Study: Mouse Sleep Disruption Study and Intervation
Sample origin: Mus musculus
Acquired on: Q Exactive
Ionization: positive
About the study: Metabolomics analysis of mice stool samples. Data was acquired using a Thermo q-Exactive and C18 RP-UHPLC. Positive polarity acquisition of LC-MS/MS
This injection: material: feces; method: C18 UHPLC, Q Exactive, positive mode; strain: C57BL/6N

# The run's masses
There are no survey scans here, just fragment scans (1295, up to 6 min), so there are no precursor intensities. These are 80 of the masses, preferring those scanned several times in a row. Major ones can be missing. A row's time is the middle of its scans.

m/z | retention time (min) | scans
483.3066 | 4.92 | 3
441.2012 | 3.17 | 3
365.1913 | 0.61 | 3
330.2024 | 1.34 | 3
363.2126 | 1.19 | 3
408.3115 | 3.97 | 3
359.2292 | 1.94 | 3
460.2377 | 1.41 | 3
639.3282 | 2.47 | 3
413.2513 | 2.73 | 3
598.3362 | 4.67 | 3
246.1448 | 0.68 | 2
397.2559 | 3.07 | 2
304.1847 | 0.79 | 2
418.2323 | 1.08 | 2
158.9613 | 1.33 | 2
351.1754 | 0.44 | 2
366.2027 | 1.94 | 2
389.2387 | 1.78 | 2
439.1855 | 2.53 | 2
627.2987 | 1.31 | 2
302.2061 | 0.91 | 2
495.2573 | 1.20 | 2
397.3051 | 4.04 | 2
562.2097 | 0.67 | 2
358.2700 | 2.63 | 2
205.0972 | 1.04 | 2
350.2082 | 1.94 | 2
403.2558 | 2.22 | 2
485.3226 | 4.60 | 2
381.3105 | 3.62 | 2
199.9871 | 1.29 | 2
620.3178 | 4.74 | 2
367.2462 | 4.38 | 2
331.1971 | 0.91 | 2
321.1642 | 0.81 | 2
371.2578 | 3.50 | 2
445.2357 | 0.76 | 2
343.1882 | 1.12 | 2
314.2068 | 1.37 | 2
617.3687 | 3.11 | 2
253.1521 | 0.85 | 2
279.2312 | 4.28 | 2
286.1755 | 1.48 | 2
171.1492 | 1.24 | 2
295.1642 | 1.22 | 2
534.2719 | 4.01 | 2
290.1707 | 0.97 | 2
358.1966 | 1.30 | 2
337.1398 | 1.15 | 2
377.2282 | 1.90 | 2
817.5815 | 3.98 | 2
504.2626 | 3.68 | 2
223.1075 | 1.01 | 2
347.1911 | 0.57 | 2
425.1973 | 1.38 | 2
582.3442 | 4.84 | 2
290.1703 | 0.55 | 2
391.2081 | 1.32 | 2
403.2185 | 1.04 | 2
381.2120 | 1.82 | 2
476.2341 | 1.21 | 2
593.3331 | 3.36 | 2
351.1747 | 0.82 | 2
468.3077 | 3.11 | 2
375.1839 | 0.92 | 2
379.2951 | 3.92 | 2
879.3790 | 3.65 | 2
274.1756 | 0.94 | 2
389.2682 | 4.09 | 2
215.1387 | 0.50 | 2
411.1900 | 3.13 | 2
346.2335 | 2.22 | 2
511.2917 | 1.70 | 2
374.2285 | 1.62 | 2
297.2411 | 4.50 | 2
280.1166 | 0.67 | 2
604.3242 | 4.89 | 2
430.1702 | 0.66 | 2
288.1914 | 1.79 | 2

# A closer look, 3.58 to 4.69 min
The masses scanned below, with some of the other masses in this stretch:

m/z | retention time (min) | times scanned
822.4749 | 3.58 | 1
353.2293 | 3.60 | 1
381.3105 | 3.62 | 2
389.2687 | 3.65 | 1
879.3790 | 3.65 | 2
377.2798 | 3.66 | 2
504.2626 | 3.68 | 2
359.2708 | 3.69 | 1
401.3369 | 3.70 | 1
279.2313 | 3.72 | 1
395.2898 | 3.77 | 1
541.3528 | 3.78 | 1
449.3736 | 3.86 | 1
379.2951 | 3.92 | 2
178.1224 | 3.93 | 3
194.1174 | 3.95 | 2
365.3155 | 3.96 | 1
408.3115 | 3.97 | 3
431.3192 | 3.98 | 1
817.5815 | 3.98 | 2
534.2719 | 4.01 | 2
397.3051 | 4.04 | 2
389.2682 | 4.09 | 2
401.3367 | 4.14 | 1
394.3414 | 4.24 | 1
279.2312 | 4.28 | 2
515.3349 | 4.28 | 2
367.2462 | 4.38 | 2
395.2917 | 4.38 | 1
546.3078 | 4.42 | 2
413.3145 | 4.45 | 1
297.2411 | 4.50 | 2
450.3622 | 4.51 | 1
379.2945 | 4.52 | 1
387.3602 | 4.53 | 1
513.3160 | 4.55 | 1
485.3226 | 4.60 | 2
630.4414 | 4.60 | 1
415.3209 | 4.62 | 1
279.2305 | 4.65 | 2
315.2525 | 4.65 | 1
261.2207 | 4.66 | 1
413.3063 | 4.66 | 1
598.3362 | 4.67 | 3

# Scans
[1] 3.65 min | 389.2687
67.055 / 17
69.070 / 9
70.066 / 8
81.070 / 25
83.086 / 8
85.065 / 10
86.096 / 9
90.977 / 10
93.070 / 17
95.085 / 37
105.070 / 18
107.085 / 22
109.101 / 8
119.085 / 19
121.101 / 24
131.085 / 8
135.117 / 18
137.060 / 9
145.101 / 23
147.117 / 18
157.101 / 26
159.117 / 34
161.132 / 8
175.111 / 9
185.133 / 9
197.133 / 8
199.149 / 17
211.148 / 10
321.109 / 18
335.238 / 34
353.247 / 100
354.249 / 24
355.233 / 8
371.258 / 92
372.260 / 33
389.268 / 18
Ion formula C24H37O4+; adduct and structure open. Confidence 1.00. Likely class: Steroids and steroid derivatives.
Peaks: 389.268 = precursor; 371.258 = C24H35O3+ (H2O lost); 353.247 = C24H33O2+ (2 H2O lost); 335.238 = C24H31O+ (3 H2O lost); 211.148 = C16H19+; 199.149 = C15H19+; 197.133 = C15H17+; 185.133 = C14H17+; 175.111 = C12H15O+; 161.132 = C12H17+; 159.117 = C12H15+; 157.101 = C12H13+; 147.117 = C11H15+; 145.101 = C11H13+; 137.060 = C8H9O2+; 135.117 = C10H15+; 131.085 = C10H11+; 121.101 = C9H13+; 119.085 = C9H11+; 109.101 = C8H13+; 107.085 = C8H11+; 105.070 = C8H9+; 95.085 = C7H11+; 93.070 = C7H9+; 85.065 = C5H9O+; 83.086 = C6H11+; 81.070 = C6H9+; 69.070 = C5H9+; 67.055 = C5H7+

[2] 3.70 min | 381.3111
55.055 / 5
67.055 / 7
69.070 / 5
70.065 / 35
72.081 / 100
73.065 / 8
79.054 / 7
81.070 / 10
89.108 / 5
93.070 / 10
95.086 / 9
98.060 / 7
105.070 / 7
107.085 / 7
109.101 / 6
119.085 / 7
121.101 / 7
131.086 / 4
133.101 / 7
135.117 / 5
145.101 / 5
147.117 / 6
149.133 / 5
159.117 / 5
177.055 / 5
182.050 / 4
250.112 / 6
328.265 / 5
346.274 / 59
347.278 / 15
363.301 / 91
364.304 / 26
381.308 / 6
Likely formula C22H40N2O3 ([M+H]+, ion C22H41N2O3+). Confidence 0.89.
Peaks: 381.308 = precursor; 363.301 = C22H39N2O2+ (H2O lost); 346.274 = C22H36NO2+ (H2O + NH3 lost); 328.265 = C22H34NO+ (2 H2O + NH3 lost); 177.055 = C10H9O3+; 159.117 = C12H15+; 149.133 = C11H17+; 147.117 = C11H15+; 145.101 = C11H13+; 135.117 = C10H15+; 133.101 = C10H13+; 131.086 = C10H11+; 121.101 = C9H13+; 119.085 = C9H11+; 109.101 = C8H13+; 107.085 = C8H11+; 105.070 = C8H9+; 98.060 = C5H8NO+; 95.086 = C7H11+; 93.070 = C7H9+; 89.108 = C4H13N2+; 81.070 = C6H9+; 79.054 = C6H7+; 73.065 = C4H9O+; 72.081 = C4H10N+; 70.065 = C4H8N+; 69.070 = C5H9+; 67.055 = C5H7+; 55.055 = C4H7+
Possible structures for C22H40N2O3 [M+H]+ (probability): CCCCCC(O)C=CC1CCC(=O)C1CCCCC(=O)NCCCCN (in silico) (0.10); not listed (0.90)

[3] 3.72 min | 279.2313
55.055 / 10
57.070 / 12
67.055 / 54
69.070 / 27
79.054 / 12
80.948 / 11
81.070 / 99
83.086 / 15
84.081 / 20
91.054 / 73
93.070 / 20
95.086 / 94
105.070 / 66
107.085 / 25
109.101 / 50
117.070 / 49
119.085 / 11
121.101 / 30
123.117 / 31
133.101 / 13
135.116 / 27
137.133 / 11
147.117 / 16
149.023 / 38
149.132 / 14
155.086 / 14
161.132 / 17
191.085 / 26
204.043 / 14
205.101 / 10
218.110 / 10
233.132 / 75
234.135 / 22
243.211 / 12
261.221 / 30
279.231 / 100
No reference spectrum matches. Formula: undetermined. Mass differences fit H2O to 261.221, 2 H2O to 243.211. Small ions: 161.132 C12H17+, 149.132 C11H17+, 147.117 C11H15+, 137.133 C10H17+, 135.116 C10H15+, 133.101 C10H13+, 123.117 C9H15+, 121.101 C9H13+, 119.085 C9H11+, 109.101 C8H13+, 107.085 C8H11+, 105.070 C8H9+, 95.086 C7H11+, 93.070 C7H9+, 91.054 C7H7+, 83.086 C6H11+, 81.070 C6H9+, 79.054 C6H7+, 69.070 C5H9+, 67.055 C5H7+, 57.070 C4H9+, 55.055 C4H7+.

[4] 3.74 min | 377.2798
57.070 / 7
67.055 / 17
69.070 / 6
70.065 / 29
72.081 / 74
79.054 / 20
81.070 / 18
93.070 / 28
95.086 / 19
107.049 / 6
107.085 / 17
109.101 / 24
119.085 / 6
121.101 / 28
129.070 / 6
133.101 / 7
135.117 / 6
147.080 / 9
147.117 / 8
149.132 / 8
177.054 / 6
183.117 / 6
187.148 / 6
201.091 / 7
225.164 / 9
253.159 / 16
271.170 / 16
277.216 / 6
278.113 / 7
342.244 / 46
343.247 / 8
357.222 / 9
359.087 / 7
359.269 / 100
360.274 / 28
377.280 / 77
Ion formula C22H37N2O3+; adduct and structure open. Confidence 0.99.
Peaks: 377.280 = precursor; 359.269 = C22H35N2O2+ (H2O lost); 342.244 = C22H32NO2+ (H2O + NH3 lost); 277.216 = C18H29O2+; 201.091 = C13H13O2+; 187.148 = C14H19+; 183.117 = C14H15+; 177.054 = C10H9O3+; 149.132 = C11H17+; 147.117 = C11H15+; 147.080 = C10H11O+; 135.117 = C10H15+; 133.101 = C10H13+; 129.070 = C10H9+; 121.101 = C9H13+; 119.085 = C9H11+; 109.101 = C8H13+; 107.085 = C8H11+; 107.049 = C7H7O+; 95.086 = C7H11+; 93.070 = C7H9+; 81.070 = C6H9+; 79.054 = C6H7+; 72.081 = C4H10N+; 70.065 = C4H8N+; 69.070 = C5H9+; 67.055 = C5H7+; 57.070 = C4H9+

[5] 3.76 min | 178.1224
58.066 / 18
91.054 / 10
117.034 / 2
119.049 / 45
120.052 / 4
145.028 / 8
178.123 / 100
Ion formula C11H16NO+; adduct and structure open. Confidence 1.00. Likely class: Benzene and substituted derivatives.
Peaks: 178.123 = precursor; 119.049 = C8H7O+ (C3H9N lost); 91.054 = C7H7+ (C4H9NO lost); 58.066 = C3H8N+
Possible structures for C11H16NO [M]+ (probability): (3-formylphenyl)methyl-trimethylazanium, C[N+](C)(C)Cc1cccc(C=O)c1 (0.34); (2-formylphenyl)methyl-trimethylazanium, C[N+](C)(C)Cc1ccccc1C=O (0.27); trimethyl(phenacyl)azanium, C[N+](C)(C)CC(=O)c1ccccc1 (0.16); (4-formylphenyl)methyl-trimethylazanium, C[N+](C)(C)Cc1ccc(C=O)cc1 (0.04); not listed (0.19)

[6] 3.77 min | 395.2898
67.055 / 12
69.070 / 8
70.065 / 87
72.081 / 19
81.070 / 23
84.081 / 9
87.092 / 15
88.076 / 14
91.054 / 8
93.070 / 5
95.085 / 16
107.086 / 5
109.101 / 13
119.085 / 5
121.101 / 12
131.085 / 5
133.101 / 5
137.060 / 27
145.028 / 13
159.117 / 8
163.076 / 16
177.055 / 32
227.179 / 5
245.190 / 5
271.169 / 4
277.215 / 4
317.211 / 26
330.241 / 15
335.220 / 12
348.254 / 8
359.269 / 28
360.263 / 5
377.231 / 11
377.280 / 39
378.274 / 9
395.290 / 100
Ion formula C22H39N2O4+; adduct and structure open. Confidence 0.96.
Peaks: 395.290 = precursor; 377.280 = C22H37N2O3+ (H2O lost); 359.269 = C22H35N2O2+ (2 H2O lost); 348.254 = C21H34NO3+ (CH5NO lost); 335.220 = C20H31O4+ (C2H8N2 lost); 330.241 = C21H32NO2+; 317.211 = C20H29O3+; 277.215 = C18H29O2+; 245.190 = C17H25O+; 177.055 = C10H9O3+; 163.076 = C10H11O2+; 159.117 = C12H15+; 145.028 = C9H5O2+; 137.060 = C8H9O2+; 133.101 = C10H13+; 131.085 = C10H11+; 121.101 = C9H13+; 119.085 = C9H11+; 109.101 = C8H13+; 107.086 = C8H11+; 95.085 = C7H11+; 93.070 = C7H9+; 91.054 = C7H7+; 88.076 = C4H10NO+; 87.092 = C4H11N2+; 84.081 = C5H10N+; 81.070 = C6H9+; 72.081 = C4H10N+; 70.065 = C4H8N+; 69.070 = C5H9+; 67.055 = C5H7+

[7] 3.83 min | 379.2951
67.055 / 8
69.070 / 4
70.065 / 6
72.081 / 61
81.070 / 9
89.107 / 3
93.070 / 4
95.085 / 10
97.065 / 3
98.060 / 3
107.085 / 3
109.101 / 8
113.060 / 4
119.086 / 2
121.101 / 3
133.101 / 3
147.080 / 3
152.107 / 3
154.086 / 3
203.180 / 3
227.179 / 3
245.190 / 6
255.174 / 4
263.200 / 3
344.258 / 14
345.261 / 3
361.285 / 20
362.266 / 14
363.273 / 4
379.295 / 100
Ion formula C22H39N2O3+; adduct and structure open. Confidence 0.98.
Peaks: 379.295 = precursor; 361.285 = C22H37N2O2+ (H2O lost); 344.258 = C22H34NO2+ (H2O + NH3 lost); 263.200 = C17H27O2+; 245.190 = C17H25O+; 203.180 = C15H23+; 154.086 = C8H12NO2+; 152.107 = C9H14NO+; 147.080 = C10H11O+; 133.101 = C10H13+; 121.101 = C9H13+; 119.086 = C9H11+; 113.060 = C6H9O2+; 109.101 = C8H13+; 107.085 = C8H11+; 98.060 = C5H8NO+; 97.065 = C6H9O+; 95.085 = C7H11+; 93.070 = C7H9+; 89.107 = C4H13N2+; 81.070 = C6H9+; 72.081 = C4H10N+; 70.065 = C4H8N+; 69.070 = C5H9+; 67.055 = C5H7+

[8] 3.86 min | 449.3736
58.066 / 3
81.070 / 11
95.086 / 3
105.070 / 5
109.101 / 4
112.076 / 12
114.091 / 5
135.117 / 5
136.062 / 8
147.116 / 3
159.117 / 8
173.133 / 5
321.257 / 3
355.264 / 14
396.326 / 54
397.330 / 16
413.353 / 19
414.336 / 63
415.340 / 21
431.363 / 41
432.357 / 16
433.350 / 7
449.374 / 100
Likely formula C27H48N2O3 ([M+H]+, ion C27H49N2O3+). Confidence 0.79. Likely class: Steroids and steroid derivatives.
Peaks: 449.374 = precursor; 431.363 = C27H47N2O2+ (H2O lost); 414.336 = C27H44NO2+ (H2O + NH3 lost); 413.353 = C27H45N2O+ (2 H2O lost); 396.326 = C27H42NO+ (2 H2O + NH3 lost); 321.257 = C24H33+; 173.133 = C13H17+; 159.117 = C12H15+; 147.116 = C11H15+; 135.117 = C10H15+; 114.091 = C6H12NO+; 112.076 = C6H10NO+; 109.101 = C8H13+; 105.070 = C8H9+; 95.086 = C7H11+; 81.070 = C6H9+; 58.066 = C3H8N+
Possible structures for C27H48N2O3 [M+H]+ (probability): CC(CCC(=O)NCCCN)C1CCC2C3CCC4CC(O)CCC4(C)C3CC(O)C12C (in silico) (0.05); CC(CCC(=O)NCCCN)C1CCC2C3CC(O)C4CC(O)CCC4(C)C3CCC12C (in silico) (0.05); not listed (0.90)

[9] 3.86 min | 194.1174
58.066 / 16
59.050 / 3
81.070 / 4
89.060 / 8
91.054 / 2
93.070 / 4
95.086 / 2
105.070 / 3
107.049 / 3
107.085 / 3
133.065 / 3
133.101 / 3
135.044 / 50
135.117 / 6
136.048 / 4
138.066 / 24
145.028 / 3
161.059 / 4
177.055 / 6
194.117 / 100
Ion formula C11H16NO2+; adduct and structure open. Confidence 1.00.
Peaks: 194.117 = precursor; 135.117 = C10H15+ (CHNO2 lost); 135.044 = C8H7O2+ (C3H9N lost); 133.101 = C10H13+ (CH3NO2 lost); 133.065 = C9H9O+ (C2H7NO lost); 107.085 = C8H11+ (C3H5NO2 lost); 107.049 = C7H7O+ (C4H9NO lost); 105.070 = C8H9+ (C3H7NO2 lost); 95.086 = C7H11+ (C4H5NO2 lost); 93.070 = C7H9+; 91.054 = C7H7+; 81.070 = C6H9+; 59.050 = C3H7O+; 58.066 = C3H8N+
Possible structures for C11H16NO2 [M]+ (probability): (4-carboxyphenyl)methyl-trimethylazanium, C[N+](C)(C)Cc1ccc(C(=O)O)cc1 (0.15); not listed (0.85)

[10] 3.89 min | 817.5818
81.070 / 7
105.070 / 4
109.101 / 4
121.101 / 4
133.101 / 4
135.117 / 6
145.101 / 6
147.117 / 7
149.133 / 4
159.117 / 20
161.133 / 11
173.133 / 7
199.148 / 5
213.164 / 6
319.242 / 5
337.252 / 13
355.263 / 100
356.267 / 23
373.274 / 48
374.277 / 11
Ion formula C48H81O10+; adduct and structure open. Confidence 1.00. Likely class: Steroids and steroid derivatives.
Peaks: 373.274 = C24H37O3+; 355.263 = C24H35O2+; 337.252 = C24H33O+; 319.242 = C24H31+; 213.164 = C16H21+; 199.148 = C15H19+; 173.133 = C13H17+; 161.133 = C12H17+; 159.117 = C12H15+; 149.133 = C11H17+; 147.117 = C11H15+; 145.101 = C11H13+; 135.117 = C10H15+; 133.101 = C10H13+; 121.101 = C9H13+; 109.101 = C8H13+; 105.070 = C8H9+; 81.070 = C6H9+

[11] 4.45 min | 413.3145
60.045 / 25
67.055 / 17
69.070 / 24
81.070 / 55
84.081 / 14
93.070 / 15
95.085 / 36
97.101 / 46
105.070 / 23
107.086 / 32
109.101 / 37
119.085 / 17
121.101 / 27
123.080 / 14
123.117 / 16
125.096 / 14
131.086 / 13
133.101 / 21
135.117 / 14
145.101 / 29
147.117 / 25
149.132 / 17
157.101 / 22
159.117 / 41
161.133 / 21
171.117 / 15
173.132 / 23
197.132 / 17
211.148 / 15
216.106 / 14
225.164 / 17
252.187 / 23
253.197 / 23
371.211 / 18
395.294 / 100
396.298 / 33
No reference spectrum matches. Formula: undetermined. Small ions: 173.132 C13H17+, 171.117 C13H15+, 161.133 C12H17+, 159.117 C12H15+, 157.101 C12H13+, 149.132 C11H17+, 147.117 C11H15+, 145.101 C11H13+, 135.117 C10H15+, 133.101 C10H13+, 131.086 C10H11+, 123.117 C9H15+, 121.101 C9H13+, 119.085 C9H11+, 109.101 C8H13+, 107.086 C8H11+, 105.070 C8H9+, 97.101 C7H13+, 95.085 C7H11+, 93.070 C7H9+, 84.081 C5H10N+, 81.070 C6H9+, 69.070 C5H9+, 67.055 C5H7+, 60.045 C2H6NO+.

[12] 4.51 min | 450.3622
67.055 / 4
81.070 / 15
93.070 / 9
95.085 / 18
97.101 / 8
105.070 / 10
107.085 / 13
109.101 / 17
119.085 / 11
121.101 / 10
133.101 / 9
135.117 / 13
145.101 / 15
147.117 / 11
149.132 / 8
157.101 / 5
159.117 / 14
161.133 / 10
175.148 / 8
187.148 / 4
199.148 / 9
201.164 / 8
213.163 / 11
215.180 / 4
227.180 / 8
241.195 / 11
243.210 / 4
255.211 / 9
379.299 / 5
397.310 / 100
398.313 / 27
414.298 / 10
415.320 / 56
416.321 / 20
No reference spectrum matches. Formula: undetermined. Small ions: 161.133 C12H17+, 159.117 C12H15+, 149.132 C11H17+, 147.117 C11H15+, 145.101 C11H13+, 135.117 C10H15+, 133.101 C10H13+, 121.101 C9H13+, 119.085 C9H11+, 109.101 C8H13+, 107.085 C8H11+, 105.070 C8H9+, 97.101 C7H13+, 95.085 C7H11+, 93.070 C7H9+, 81.070 C6H9+.

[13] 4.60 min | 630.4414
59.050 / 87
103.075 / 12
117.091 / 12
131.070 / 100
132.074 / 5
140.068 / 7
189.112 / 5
Likely formula C30H60O12 ([M+NH4]+, ion C30H64NO12+). Confidence 0.95.
Peaks: 189.112 = C9H17O4+; 131.070 = C6H11O3+; 117.091 = C6H13O2+; 103.075 = C5H11O2+; 59.050 = C3H7O+
Possible structures for C30H60O12 [M+NH4]+ (probability): CC(O)COC(C)COC(C)COC(C)COC(C)COC(C)COC(C)COC(C)COC(C)COC(C)C(=O)O (in silico) (0.11); CC(O)COC(C)COC(C)COC(C)COC(C)COC(C)COC(C)COC(C)COC(C)COCCC(=O)O (0.04); not listed (0.85)

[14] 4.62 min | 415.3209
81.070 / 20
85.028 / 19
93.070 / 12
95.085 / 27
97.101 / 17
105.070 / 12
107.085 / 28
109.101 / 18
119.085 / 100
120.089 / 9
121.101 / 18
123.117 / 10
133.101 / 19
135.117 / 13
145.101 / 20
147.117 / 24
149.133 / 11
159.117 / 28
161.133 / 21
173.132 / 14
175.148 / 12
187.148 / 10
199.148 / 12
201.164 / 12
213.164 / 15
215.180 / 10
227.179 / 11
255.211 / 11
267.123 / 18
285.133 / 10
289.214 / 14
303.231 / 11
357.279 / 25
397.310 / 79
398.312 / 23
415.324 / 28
Ion formula C27H43O3+; adduct and structure open. Confidence 1.00. Likely class: Steroids and steroid derivatives.
Peaks: 415.324 = precursor; 397.310 = C27H41O2+ (H2O lost); 357.279 = C24H37O2+ (C3H6O lost); 303.231 = C20H31O2+; 289.214 = C19H29O2+; 255.211 = C19H27+; 227.179 = C17H23+; 215.180 = C16H23+; 213.164 = C16H21+; 201.164 = C15H21+; 199.148 = C15H19+; 187.148 = C14H19+; 175.148 = C13H19+; 173.132 = C13H17+; 161.133 = C12H17+; 159.117 = C12H15+; 149.133 = C11H17+; 147.117 = C11H15+; 145.101 = C11H13+; 135.117 = C10H15+; 133.101 = C10H13+; 123.117 = C9H15+; 121.101 = C9H13+; 119.085 = C9H11+; 109.101 = C8H13+; 107.085 = C8H11+; 105.070 = C8H9+; 97.101 = C7H13+; 95.085 = C7H11+; 93.070 = C7H9+; 85.028 = C4H5O2+; 81.070 = C6H9+

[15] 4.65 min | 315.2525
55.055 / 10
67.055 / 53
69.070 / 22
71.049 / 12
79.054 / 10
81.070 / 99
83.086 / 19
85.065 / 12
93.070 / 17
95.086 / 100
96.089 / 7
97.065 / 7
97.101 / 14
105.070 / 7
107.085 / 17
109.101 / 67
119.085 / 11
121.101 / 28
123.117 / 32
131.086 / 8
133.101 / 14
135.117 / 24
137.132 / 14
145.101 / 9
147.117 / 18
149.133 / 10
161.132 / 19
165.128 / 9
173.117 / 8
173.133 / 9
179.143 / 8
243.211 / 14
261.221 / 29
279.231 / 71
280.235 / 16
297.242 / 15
Likely formula C18H34O4 ([M+H]+, ion C18H35O4+). Confidence 0.80.
Peaks: 297.242 = C18H33O3+ (H2O lost); 279.231 = C18H31O2+ (2 H2O lost); 261.221 = C18H29O+ (3 H2O lost); 243.211 = C18H27+; 173.133 = C13H17+; 173.117 = C9H17O3+; 165.128 = C11H17O+; 161.132 = C12H17+; 149.133 = C11H17+; 147.117 = C11H15+; 145.101 = C11H13+; 137.132 = C10H17+; 135.117 = C10H15+; 133.101 = C10H13+; 131.086 = C10H11+; 123.117 = C9H15+; 121.101 = C9H13+; 119.085 = C9H11+; 109.101 = C8H13+; 107.085 = C8H11+; 105.070 = C8H9+; 97.101 = C7H13+; 97.065 = C6H9O+; 95.086 = C7H11+; 93.070 = C7H9+; 85.065 = C5H9O+; 83.086 = C6H11+; 81.070 = C6H9+; 79.054 = C6H7+; 71.049 = C4H7O+; 69.070 = C5H9+; 67.055 = C5H7+; 55.055 = C4H7+
Possible structures for C18H34O4 [M+H]+ (probability): 18-hydroxy-(9,10)-epoxy-octadecanoate, O=C(O)CCCCCCCC1OC1CCCCCCCCO (0.10); not listed (0.90)

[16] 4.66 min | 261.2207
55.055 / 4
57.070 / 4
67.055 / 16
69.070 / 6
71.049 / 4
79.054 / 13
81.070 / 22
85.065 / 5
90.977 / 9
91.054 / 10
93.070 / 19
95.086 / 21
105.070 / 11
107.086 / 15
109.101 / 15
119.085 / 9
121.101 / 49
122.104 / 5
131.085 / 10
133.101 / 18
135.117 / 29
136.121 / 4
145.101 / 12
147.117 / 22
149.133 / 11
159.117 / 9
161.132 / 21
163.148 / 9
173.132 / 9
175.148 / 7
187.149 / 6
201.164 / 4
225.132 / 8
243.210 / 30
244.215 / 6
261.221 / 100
Ion formula C18H29O+; adduct and structure open. Confidence 1.00.
Peaks: 261.221 = precursor; 243.210 = C18H27+ (H2O lost); 201.164 = C15H21+ (C3H8O lost); 187.149 = C14H19+ (C4H10O lost); 175.148 = C13H19+ (C5H10O lost); 173.132 = C13H17+ (C5H12O lost); 163.148 = C12H19+ (C6H10O lost); 161.132 = C12H17+; 159.117 = C12H15+; 149.133 = C11H17+; 147.117 = C11H15+; 145.101 = C11H13+; 135.117 = C10H15+; 133.101 = C10H13+; 131.085 = C10H11+; 121.101 = C9H13+; 119.085 = C9H11+; 109.101 = C8H13+; 107.086 = C8H11+; 105.070 = C8H9+; 95.086 = C7H11+; 93.070 = C7H9+; 91.054 = C7H7+; 85.065 = C5H9O+; 81.070 = C6H9+; 79.054 = C6H7+; 71.049 = C4H7O+; 69.070 = C5H9+; 67.055 = C5H7+; 57.070 = C4H9+; 55.055 = C4H7+

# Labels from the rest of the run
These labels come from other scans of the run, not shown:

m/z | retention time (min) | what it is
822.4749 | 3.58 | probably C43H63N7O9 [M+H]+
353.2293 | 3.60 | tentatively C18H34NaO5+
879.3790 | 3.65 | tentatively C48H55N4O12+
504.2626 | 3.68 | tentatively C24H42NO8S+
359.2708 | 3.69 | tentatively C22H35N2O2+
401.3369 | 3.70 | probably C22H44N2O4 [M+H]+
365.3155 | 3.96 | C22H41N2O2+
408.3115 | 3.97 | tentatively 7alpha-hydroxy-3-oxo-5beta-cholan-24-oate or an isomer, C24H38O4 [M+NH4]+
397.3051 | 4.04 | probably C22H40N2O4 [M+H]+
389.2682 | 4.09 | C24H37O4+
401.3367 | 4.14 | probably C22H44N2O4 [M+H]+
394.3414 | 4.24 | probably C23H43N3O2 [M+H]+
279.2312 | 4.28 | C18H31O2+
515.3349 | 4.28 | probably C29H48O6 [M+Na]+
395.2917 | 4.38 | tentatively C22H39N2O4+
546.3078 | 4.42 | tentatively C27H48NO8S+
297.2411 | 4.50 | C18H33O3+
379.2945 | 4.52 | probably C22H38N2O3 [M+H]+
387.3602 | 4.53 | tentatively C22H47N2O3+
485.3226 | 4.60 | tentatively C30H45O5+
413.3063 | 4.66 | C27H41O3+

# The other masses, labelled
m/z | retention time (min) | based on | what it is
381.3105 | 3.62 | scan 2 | probably C22H40N2O3 [M+H]+
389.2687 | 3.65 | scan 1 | C24H37O4+
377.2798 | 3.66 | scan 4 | C22H37N2O3+
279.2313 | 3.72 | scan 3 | unassigned
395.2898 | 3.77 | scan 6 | C22H39N2O4+
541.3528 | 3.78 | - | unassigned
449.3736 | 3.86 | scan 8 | probably C27H48N2O3 [M+H]+
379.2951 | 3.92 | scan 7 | C22H39N2O3+
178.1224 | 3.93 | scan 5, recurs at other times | C11H16NO+ (perhaps background, or a peak's tail)
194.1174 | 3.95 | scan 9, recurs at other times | C11H16NO2+ (perhaps background, or a peak's tail)
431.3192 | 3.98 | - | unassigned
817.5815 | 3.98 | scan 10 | C48H81O10+
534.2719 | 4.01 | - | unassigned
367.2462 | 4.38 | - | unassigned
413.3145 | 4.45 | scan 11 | unassigned
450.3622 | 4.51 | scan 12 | unassigned
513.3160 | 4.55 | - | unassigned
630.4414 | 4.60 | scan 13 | probably C30H60O12 [M+NH4]+
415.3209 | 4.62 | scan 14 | C27H43O3+
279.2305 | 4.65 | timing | probably [M+H-2H2O]+ of the molecule that gives 315.2525 (C18H34O4)
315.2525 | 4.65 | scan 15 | probably C18H34O4 [M+H]+
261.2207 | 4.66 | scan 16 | C18H29O+
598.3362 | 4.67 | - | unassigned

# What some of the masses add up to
- At 4.65 min, 2 masses probably come from one molecule, C18H34O4: 315.2525 [M+H]+ and 279.2305 [M+H-2H2O]+.